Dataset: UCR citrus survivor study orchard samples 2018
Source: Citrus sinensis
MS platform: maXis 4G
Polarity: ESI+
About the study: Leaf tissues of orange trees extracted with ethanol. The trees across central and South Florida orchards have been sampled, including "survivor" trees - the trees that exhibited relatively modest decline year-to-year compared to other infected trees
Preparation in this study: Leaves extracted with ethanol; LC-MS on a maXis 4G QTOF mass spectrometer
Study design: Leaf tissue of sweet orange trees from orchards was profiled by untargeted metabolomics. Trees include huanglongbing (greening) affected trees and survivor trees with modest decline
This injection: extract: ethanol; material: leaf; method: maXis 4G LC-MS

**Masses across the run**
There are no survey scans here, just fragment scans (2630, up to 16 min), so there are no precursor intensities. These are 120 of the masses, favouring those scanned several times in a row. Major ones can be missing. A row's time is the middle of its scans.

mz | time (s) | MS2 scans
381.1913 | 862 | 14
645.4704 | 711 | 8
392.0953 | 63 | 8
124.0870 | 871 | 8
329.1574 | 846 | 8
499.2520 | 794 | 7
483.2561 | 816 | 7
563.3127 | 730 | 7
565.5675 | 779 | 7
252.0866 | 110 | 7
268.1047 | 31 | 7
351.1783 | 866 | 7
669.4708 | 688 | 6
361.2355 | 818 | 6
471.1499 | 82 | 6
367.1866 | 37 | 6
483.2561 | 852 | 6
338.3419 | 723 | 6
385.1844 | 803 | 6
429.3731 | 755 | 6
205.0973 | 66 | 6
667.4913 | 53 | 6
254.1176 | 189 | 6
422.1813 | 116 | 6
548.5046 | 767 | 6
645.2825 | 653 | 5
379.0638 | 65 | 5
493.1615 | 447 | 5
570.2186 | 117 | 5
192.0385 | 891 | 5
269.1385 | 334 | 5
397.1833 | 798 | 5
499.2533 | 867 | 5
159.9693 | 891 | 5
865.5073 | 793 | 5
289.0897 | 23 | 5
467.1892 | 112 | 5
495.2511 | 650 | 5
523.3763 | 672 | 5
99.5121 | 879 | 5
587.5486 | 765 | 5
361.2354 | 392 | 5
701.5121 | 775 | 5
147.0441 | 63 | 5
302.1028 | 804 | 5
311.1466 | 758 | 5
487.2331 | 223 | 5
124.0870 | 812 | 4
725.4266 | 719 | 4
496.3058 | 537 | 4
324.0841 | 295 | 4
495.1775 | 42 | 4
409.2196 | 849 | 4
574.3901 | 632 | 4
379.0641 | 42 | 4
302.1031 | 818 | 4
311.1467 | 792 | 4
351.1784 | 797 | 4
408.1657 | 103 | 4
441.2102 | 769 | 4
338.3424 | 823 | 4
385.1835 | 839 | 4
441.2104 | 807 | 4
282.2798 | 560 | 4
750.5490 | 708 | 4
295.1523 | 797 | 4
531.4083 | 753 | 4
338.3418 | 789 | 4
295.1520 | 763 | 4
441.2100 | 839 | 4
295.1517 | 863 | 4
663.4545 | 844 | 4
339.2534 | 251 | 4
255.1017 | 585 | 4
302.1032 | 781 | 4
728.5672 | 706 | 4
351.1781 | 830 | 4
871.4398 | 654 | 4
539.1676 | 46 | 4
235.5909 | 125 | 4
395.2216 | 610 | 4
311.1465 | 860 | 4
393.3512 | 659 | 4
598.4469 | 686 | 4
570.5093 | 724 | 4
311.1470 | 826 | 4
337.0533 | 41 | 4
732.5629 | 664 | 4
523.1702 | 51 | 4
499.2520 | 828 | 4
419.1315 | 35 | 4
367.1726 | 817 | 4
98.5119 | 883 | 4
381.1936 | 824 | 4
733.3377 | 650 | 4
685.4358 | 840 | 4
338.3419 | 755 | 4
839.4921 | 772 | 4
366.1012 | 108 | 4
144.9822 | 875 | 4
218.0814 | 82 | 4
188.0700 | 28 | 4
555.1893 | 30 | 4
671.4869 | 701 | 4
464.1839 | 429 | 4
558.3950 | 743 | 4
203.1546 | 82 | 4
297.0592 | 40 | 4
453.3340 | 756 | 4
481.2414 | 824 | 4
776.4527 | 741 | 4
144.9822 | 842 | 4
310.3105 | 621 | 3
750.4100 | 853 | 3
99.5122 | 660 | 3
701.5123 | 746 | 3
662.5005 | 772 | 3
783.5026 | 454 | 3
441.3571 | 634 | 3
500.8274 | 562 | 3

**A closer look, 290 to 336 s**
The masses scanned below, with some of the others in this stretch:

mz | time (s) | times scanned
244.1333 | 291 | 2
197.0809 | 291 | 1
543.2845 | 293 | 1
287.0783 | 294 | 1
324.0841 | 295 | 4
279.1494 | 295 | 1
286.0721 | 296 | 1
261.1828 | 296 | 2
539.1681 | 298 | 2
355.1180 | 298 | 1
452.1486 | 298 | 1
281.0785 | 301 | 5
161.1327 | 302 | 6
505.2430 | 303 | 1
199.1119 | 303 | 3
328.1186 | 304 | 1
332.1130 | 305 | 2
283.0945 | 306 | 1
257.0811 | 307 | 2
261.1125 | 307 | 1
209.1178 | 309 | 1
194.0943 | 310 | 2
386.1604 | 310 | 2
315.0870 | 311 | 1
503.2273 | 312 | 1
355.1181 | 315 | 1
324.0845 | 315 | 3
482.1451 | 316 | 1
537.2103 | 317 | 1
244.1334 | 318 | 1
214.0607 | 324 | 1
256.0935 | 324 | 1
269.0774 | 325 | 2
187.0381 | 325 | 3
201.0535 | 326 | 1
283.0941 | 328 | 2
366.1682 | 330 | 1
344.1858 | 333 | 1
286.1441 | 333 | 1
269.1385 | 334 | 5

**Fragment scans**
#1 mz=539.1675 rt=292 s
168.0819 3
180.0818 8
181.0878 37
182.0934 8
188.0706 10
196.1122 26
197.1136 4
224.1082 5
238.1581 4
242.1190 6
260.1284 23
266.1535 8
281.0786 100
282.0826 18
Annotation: Tentative composition C30H28NaO8+. A better scan would help confirm this. Some main peaks are unassigned, so the spectrum may be mixed.

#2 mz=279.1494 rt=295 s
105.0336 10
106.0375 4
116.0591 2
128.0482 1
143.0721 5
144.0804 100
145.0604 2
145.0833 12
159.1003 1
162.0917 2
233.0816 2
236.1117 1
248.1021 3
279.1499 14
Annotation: Likely formula C18H18N2O ([M+H]+, ion C18H19N2O+). A better scan would help confirm this. (p = 0.82).
Peaks:
- 279.1499 C18H19N2O+ precursor
- 144.0804 C10H10N+
- 105.0336 C7H5O+
Structure candidates for C18H18N2O [M+H]+, most likely first:
- 0.16 N-[2-(1H-indol-3-yl)ethyl]-2-phenylacetamide, O=C(Cc1ccccc1)NCCc1c[nH]c2ccccc12
- 0.84 not listed

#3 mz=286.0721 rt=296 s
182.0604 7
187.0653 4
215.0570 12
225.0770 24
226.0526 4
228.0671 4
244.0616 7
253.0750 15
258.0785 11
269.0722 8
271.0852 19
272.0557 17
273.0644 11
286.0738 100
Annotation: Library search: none. No formula scored well. Neutral losses: C2H2O to 244.0616.

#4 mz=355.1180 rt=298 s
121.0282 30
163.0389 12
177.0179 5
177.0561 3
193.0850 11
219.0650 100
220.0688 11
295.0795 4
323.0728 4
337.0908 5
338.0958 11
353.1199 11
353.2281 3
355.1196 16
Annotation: Likely formula C20H18O6 ([M+H]+, ion C20H19O6+). (p = 0.97).
Peaks:
- 355.1196 C20H19O6+ precursor
- 219.0650 C12H11O4+
- 193.0850 C11H13O3+
- 177.0179 C9H5O4+
- 163.0389 C9H7O3+
- 121.0282 C7H5O2+

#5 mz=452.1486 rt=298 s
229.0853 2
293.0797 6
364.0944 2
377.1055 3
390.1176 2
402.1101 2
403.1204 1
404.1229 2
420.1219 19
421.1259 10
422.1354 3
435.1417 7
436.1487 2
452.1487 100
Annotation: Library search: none. No formula scored well. Neutral losses: CH4O to 420.1219.

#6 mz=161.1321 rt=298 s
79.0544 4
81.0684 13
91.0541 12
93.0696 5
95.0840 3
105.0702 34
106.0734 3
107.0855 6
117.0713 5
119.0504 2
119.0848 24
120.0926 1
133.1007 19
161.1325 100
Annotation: Composition C12H17+; not identified further. (p = 0.99).
Peaks:
- 161.1325 C12H17+ precursor
- 133.1007 C10H13+ loss of C2H4
- 119.0848 C9H11+ loss of C3H6
- 107.0855 C8H11+ loss of C4H6
- 105.0702 C8H9+ loss of C4H8
- 93.0696 C7H9+ loss of C5H8
- 91.0541 C7H7+ loss of C5H10
- 79.0544 C6H7+ loss of C6H10

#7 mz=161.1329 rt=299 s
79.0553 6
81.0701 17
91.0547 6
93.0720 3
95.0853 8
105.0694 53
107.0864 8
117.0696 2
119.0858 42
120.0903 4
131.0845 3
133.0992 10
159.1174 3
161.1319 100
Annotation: Composition C12H17+; not identified further. (p = 0.99).
Peaks:
- 161.1319 C12H17+ precursor
- 131.0845 C10H11+ loss of C2H6
- 119.0858 C9H11+ loss of C3H6
- 107.0864 C8H11+ loss of C4H6
- 105.0694 C8H9+ loss of C4H8
- 95.0853 C7H11+ loss of C5H6
- 91.0547 C7H7+ loss of C5H10
- 81.0701 C6H9+ loss of C6H8

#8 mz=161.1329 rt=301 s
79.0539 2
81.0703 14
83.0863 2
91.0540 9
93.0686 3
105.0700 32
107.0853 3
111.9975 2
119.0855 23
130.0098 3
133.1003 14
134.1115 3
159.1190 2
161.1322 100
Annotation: Composition C12H17+; not identified further. (p = 0.99).
Peaks:
- 161.1322 C12H17+ precursor
- 133.1003 C10H13+ loss of C2H4
- 119.0855 C9H11+ loss of C3H6
- 107.0853 C8H11+ loss of C4H6
- 105.0700 C8H9+ loss of C4H8
- 91.0540 C7H7+ loss of C5H10
- 83.0863 C6H11+ loss of C6H6
- 81.0703 C6H9+ loss of C6H8
- 79.0539 C6H7+ loss of C6H10

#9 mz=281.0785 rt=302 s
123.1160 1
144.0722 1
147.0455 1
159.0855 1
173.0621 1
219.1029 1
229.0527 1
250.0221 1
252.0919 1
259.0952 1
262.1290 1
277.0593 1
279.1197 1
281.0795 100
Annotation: Tentative composition C15H14NaO4+. A better scan would help confirm this.

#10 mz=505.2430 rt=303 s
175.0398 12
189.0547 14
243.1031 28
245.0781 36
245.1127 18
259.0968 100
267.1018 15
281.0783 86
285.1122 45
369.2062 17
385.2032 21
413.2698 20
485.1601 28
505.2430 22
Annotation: Tentative composition C27H37O9+.

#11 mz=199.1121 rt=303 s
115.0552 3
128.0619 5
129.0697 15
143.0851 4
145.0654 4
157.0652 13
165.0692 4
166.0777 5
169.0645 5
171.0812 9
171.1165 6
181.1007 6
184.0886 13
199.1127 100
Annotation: Composition C14H15O+; not identified further. (p = 1.00).
Peaks:
- 199.1127 C14H15O+ precursor
- 184.0886 C13H12O+•
- 181.1007 C14H13+ loss of H2O
- 171.1165 C13H15+ loss of CO
- 171.0812 C12H11O+ loss of C2H4
- 169.0645 C12H9O+ loss of C2H6
- 166.0777 C13H10+•
- 165.0692 C13H9+
- 157.0652 C11H9O+ loss of C3H6
- 145.0654 C10H9O+ loss of C4H6
- 143.0851 C11H11+ loss of C3H4O
- 129.0697 C10H9+ loss of C4H6O
- 128.0619 C10H8+•

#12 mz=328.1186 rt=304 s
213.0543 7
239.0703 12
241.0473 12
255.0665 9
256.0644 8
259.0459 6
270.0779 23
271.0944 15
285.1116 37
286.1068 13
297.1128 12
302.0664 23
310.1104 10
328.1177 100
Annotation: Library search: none. No formula scored well. Neutral losses: C2H2O to 286.1068, HNCO to 285.1116.

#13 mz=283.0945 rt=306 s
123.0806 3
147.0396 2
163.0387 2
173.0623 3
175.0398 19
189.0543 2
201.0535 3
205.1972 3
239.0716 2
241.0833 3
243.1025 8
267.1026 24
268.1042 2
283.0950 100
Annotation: Likely formula C15H16O4 ([M+Na]+, ion C15H16NaO4+). (p = 0.92). Likely class: Coumarins and derivatives. Another ion of the same compound would help confirm this.
Peaks:
- 283.0950 C15H16NaO4+ precursor
- 243.1025 C15H15O3+ loss of HNaO
- 241.0833 C13H14NaO3+ loss of C2H2O
- 189.0543 C11H9O3+ loss of C4H7NaO
- 175.0398 C10H7O3+
- 163.0387 C9H7O3+
- 123.0806 C8H11O+

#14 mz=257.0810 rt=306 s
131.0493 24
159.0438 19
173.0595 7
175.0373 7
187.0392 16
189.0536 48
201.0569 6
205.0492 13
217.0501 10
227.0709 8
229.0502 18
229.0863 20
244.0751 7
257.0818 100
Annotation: Composition C15H13O4+; not identified further. (p = 1.00). Likely class: Coumarins and derivatives.
Peaks:
- 257.0818 C15H13O4+ precursor
- 229.0863 C14H13O3+ loss of CO
- 229.0502 C13H9O4+ loss of C2H4
- 227.0709 C14H11O3+ loss of CH2O
- 217.0501 C12H9O4+ loss of C3H4
- 205.0492 C11H9O4+ loss of C4H4
- 189.0536 C11H9O3+ loss of C4H4O
- 187.0392 C11H7O3+ loss of C4H6O
- 173.0595 C11H9O2+ loss of C4H4O2
- 159.0438 C10H7O2+ loss of C5H6O2
- 131.0493 C9H7O+

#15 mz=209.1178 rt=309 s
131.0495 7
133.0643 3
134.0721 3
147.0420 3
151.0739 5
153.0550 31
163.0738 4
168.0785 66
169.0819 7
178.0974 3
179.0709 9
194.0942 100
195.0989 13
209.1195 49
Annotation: Composition C12H17O3+; not identified further. (p = 1.00). Likely class: Phenol ethers.
Peaks:
- 209.1195 C12H17O3+ precursor
- 194.0942 C11H14O3+•
- 179.0709 C10H11O3+ loss of C2H6
- 168.0785 C9H12O3+•
- 153.0550 C8H9O3+ loss of C4H8
- 131.0495 C9H7O+

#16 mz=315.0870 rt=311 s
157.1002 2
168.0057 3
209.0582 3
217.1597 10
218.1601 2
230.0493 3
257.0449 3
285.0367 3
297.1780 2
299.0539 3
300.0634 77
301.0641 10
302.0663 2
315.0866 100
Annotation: Tentative composition C17H15O6+. Another ion of the same compound would help confirm this. (p = 0.89).
Peaks:
- 315.0866 C17H15O6+ precursor
- 300.0634 C16H12O6+•

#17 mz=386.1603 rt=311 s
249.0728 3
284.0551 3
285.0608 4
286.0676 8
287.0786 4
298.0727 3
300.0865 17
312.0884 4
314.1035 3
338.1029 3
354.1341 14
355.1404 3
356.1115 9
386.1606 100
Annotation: Likely formula C21H23NO6 ([M+H]+, ion C21H24NO6+). A better scan would help confirm this. (p = 0.85).
Peaks:
- 386.1606 C21H24NO6+ precursor
- 356.1115 C19H18NO6+ loss of C2H6
- 354.1341 C20H20NO5+ loss of CH4O
- 338.1029 C19H16NO5+
- 314.1035 C17H16NO5+ loss of C4H8O
- 300.0865 C16H14NO5+ loss of C5H10O
- 287.0786 C15H13NO5+•
- 284.0551 C15H10NO5+

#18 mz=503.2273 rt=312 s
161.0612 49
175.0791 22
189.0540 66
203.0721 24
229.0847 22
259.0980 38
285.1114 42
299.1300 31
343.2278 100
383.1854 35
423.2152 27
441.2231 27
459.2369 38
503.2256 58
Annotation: Tentative composition C27H35O9+.

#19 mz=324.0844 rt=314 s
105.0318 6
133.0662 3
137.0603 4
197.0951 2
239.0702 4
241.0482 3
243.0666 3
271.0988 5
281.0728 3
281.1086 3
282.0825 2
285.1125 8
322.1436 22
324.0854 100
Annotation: Composition C16H15NNaO5+; not identified further. Another ion of the same compound would help confirm this.

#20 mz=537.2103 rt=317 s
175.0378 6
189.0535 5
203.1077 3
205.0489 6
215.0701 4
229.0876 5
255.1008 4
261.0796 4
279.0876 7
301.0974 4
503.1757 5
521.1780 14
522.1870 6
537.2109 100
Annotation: Tentative composition C28H34NaO9+. A better scan would help confirm this.

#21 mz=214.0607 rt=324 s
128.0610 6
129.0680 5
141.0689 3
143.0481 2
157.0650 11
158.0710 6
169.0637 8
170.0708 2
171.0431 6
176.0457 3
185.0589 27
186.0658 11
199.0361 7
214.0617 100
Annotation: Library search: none. No formula scored well. Neutral losses: CO to 186.0658, C3H2O3 to 128.0610. Low-mass fragments fit 170.0708 C10H8N3+, 158.0710 C9H8N3+.

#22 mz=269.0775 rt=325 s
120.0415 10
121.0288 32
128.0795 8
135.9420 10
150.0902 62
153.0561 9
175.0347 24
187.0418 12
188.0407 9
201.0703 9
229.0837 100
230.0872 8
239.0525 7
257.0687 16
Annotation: Tentative composition C14H14NaO4+. A better scan would help confirm this. (p = 0.84).
Peaks:
- 121.0288 C7H5O2+

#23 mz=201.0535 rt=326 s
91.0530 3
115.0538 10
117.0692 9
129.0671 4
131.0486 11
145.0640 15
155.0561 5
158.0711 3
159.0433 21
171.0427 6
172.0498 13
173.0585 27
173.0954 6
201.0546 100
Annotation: Composition C12H9O3+; not identified further. May be an in-source fragment.

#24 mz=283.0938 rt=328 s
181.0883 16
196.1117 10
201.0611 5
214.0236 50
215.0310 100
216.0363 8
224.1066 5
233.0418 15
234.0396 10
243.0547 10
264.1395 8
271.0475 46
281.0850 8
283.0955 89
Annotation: Likely formula C15H16O4 ([M+Na]+, ion C15H16NaO4+). (p = 0.83).
Peaks:
- 283.0955 C15H16NaO4+ precursor
- 215.0310 C10H8NaO4+ loss of C5H8
- 214.0236 C10H7NaO4+•
Structure candidates for C15H16O4 [M+Na]+, most likely first:
- 0.19 COc1ccc2ccc(=O)oc2c1OCC=C(C)C
- 0.11 5-methoxy-8-(3-methylbut-2-enoxy)chromen-2-one, COc1ccc(OCC=C(C)C)c2oc(=O)ccc12
- 0.05 lacinartin, COc1c(OCC=C(C)C)ccc2ccc(=O)oc12
- 0.65 not listed

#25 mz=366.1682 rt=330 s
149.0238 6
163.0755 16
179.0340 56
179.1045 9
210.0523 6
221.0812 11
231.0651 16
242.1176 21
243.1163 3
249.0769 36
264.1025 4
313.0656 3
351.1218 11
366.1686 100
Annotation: Likely formula C20H25NO4 ([M+Na]+, ion C20H25NNaO4+). (p = 0.96). Likely class: Quinolines and derivatives.
Peaks:
- 366.1686 C20H25NNaO4+ precursor
- 264.1025 C17H14NO2+
- 249.0769 C14H12NNaO2+•
- 243.1163 C19H15+
- 242.1176 C15H16NO2+
- 231.0651 C13H11O4+
- 221.0812 C12H13O4+
- 210.0523 C11H9NNaO2+
- 179.1045 C9H16NaO2+
- 179.0340 C9H7O4+
- 163.0755 C10H11O2+
- 149.0238 C8H5O3+

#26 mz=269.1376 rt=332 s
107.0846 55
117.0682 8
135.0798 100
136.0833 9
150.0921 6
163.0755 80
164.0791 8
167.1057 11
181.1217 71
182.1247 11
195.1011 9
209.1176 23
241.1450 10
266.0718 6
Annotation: Tentative composition C14H21O5+. A better scan would help confirm this. (p = 0.84).
Peaks:
- 209.1176 C12H17O3+ loss of C2H4O2
- 195.1011 C11H15O3+ loss of C3H6O2
- 181.1217 C11H17O2+ loss of C3H4O3
- 167.1057 C10H15O2+
- 163.0755 C10H11O2+
- 135.0798 C9H11O+
- 107.0846 C8H11+

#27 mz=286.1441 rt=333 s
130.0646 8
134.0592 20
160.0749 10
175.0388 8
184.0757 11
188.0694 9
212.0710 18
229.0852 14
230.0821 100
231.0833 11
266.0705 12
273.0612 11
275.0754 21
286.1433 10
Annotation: Likely formula C17H19NO3 ([M+H]+, ion C17H20NO3+). (p = 0.88).
Peaks:
- 286.1433 C17H20NO3+ precursor
- 230.0821 C13H12NO3+ loss of C4H8
- 229.0852 C14H13O3+ loss of C3H7N
- 212.0710 C13H10NO2+ loss of C4H10O
- 184.0757 C12H10NO+
- 175.0388 C10H7O3+
- 160.0749 C10H10NO+
- 134.0592 C8H8NO+
- 130.0646 C9H8N+

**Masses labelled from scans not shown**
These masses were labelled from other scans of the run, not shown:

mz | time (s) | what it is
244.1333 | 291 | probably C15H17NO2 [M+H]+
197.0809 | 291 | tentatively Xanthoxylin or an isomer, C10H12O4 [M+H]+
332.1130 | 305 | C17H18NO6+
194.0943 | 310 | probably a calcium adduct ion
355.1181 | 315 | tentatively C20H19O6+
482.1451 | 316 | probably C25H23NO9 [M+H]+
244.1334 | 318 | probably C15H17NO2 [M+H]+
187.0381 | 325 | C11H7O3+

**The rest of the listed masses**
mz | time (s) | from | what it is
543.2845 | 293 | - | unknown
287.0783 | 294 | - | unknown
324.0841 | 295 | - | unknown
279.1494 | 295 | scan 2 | probably C18H18N2O [M+H]+
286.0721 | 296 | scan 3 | unknown
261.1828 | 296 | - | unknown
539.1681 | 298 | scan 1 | tentatively C30H28NaO8+ (the spectrum may be mixed)
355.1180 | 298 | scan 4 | probably C20H18O6 [M+H]+
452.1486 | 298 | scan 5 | unknown
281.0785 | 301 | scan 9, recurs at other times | tentatively C15H14NaO4+ (perhaps background, or a peak's tail)
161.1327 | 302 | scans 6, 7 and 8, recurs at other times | C12H17+ (perhaps background, or a peak's tail)
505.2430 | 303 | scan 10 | tentatively C27H37O9+
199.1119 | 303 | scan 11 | C14H15O+
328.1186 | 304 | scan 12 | unknown
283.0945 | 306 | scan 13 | probably C15H16O4 [M+Na]+
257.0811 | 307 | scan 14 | C15H13O4+
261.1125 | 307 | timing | probably [M+H]+ of the molecule that gives 283.0945 (C15H16O4)
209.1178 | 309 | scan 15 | C12H17O3+
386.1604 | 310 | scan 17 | probably C21H23NO6 [M+H]+
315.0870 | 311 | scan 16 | tentatively C17H15O6+
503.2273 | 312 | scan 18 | tentatively C27H35O9+
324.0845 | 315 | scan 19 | probably C16H15NNaO5+
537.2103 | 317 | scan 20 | tentatively C28H34NaO9+
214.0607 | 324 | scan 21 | unknown
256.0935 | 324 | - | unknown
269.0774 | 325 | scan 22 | tentatively C14H14NaO4+
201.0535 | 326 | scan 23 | probably C12H9O3+
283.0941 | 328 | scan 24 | probably C15H16O4 [M+Na]+
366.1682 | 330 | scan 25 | probably C20H25NO4 [M+Na]+
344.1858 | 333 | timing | probably [M+H]+ of the molecule that gives 366.1682 (C20H25NO4)
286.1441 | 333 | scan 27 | probably C17H19NO3 [M+H]+
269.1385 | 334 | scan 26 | tentatively C14H21O5+

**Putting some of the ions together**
- At 306 s, 2 masses probably come from one molecule, C15H16O4: 283.0945 [M+Na]+ and 261.1125 [M+H]+.
- At 330 s, 2 masses probably come from one molecule, C20H25NO4: 366.1682 [M+Na]+ and 344.1858 [M+H]+.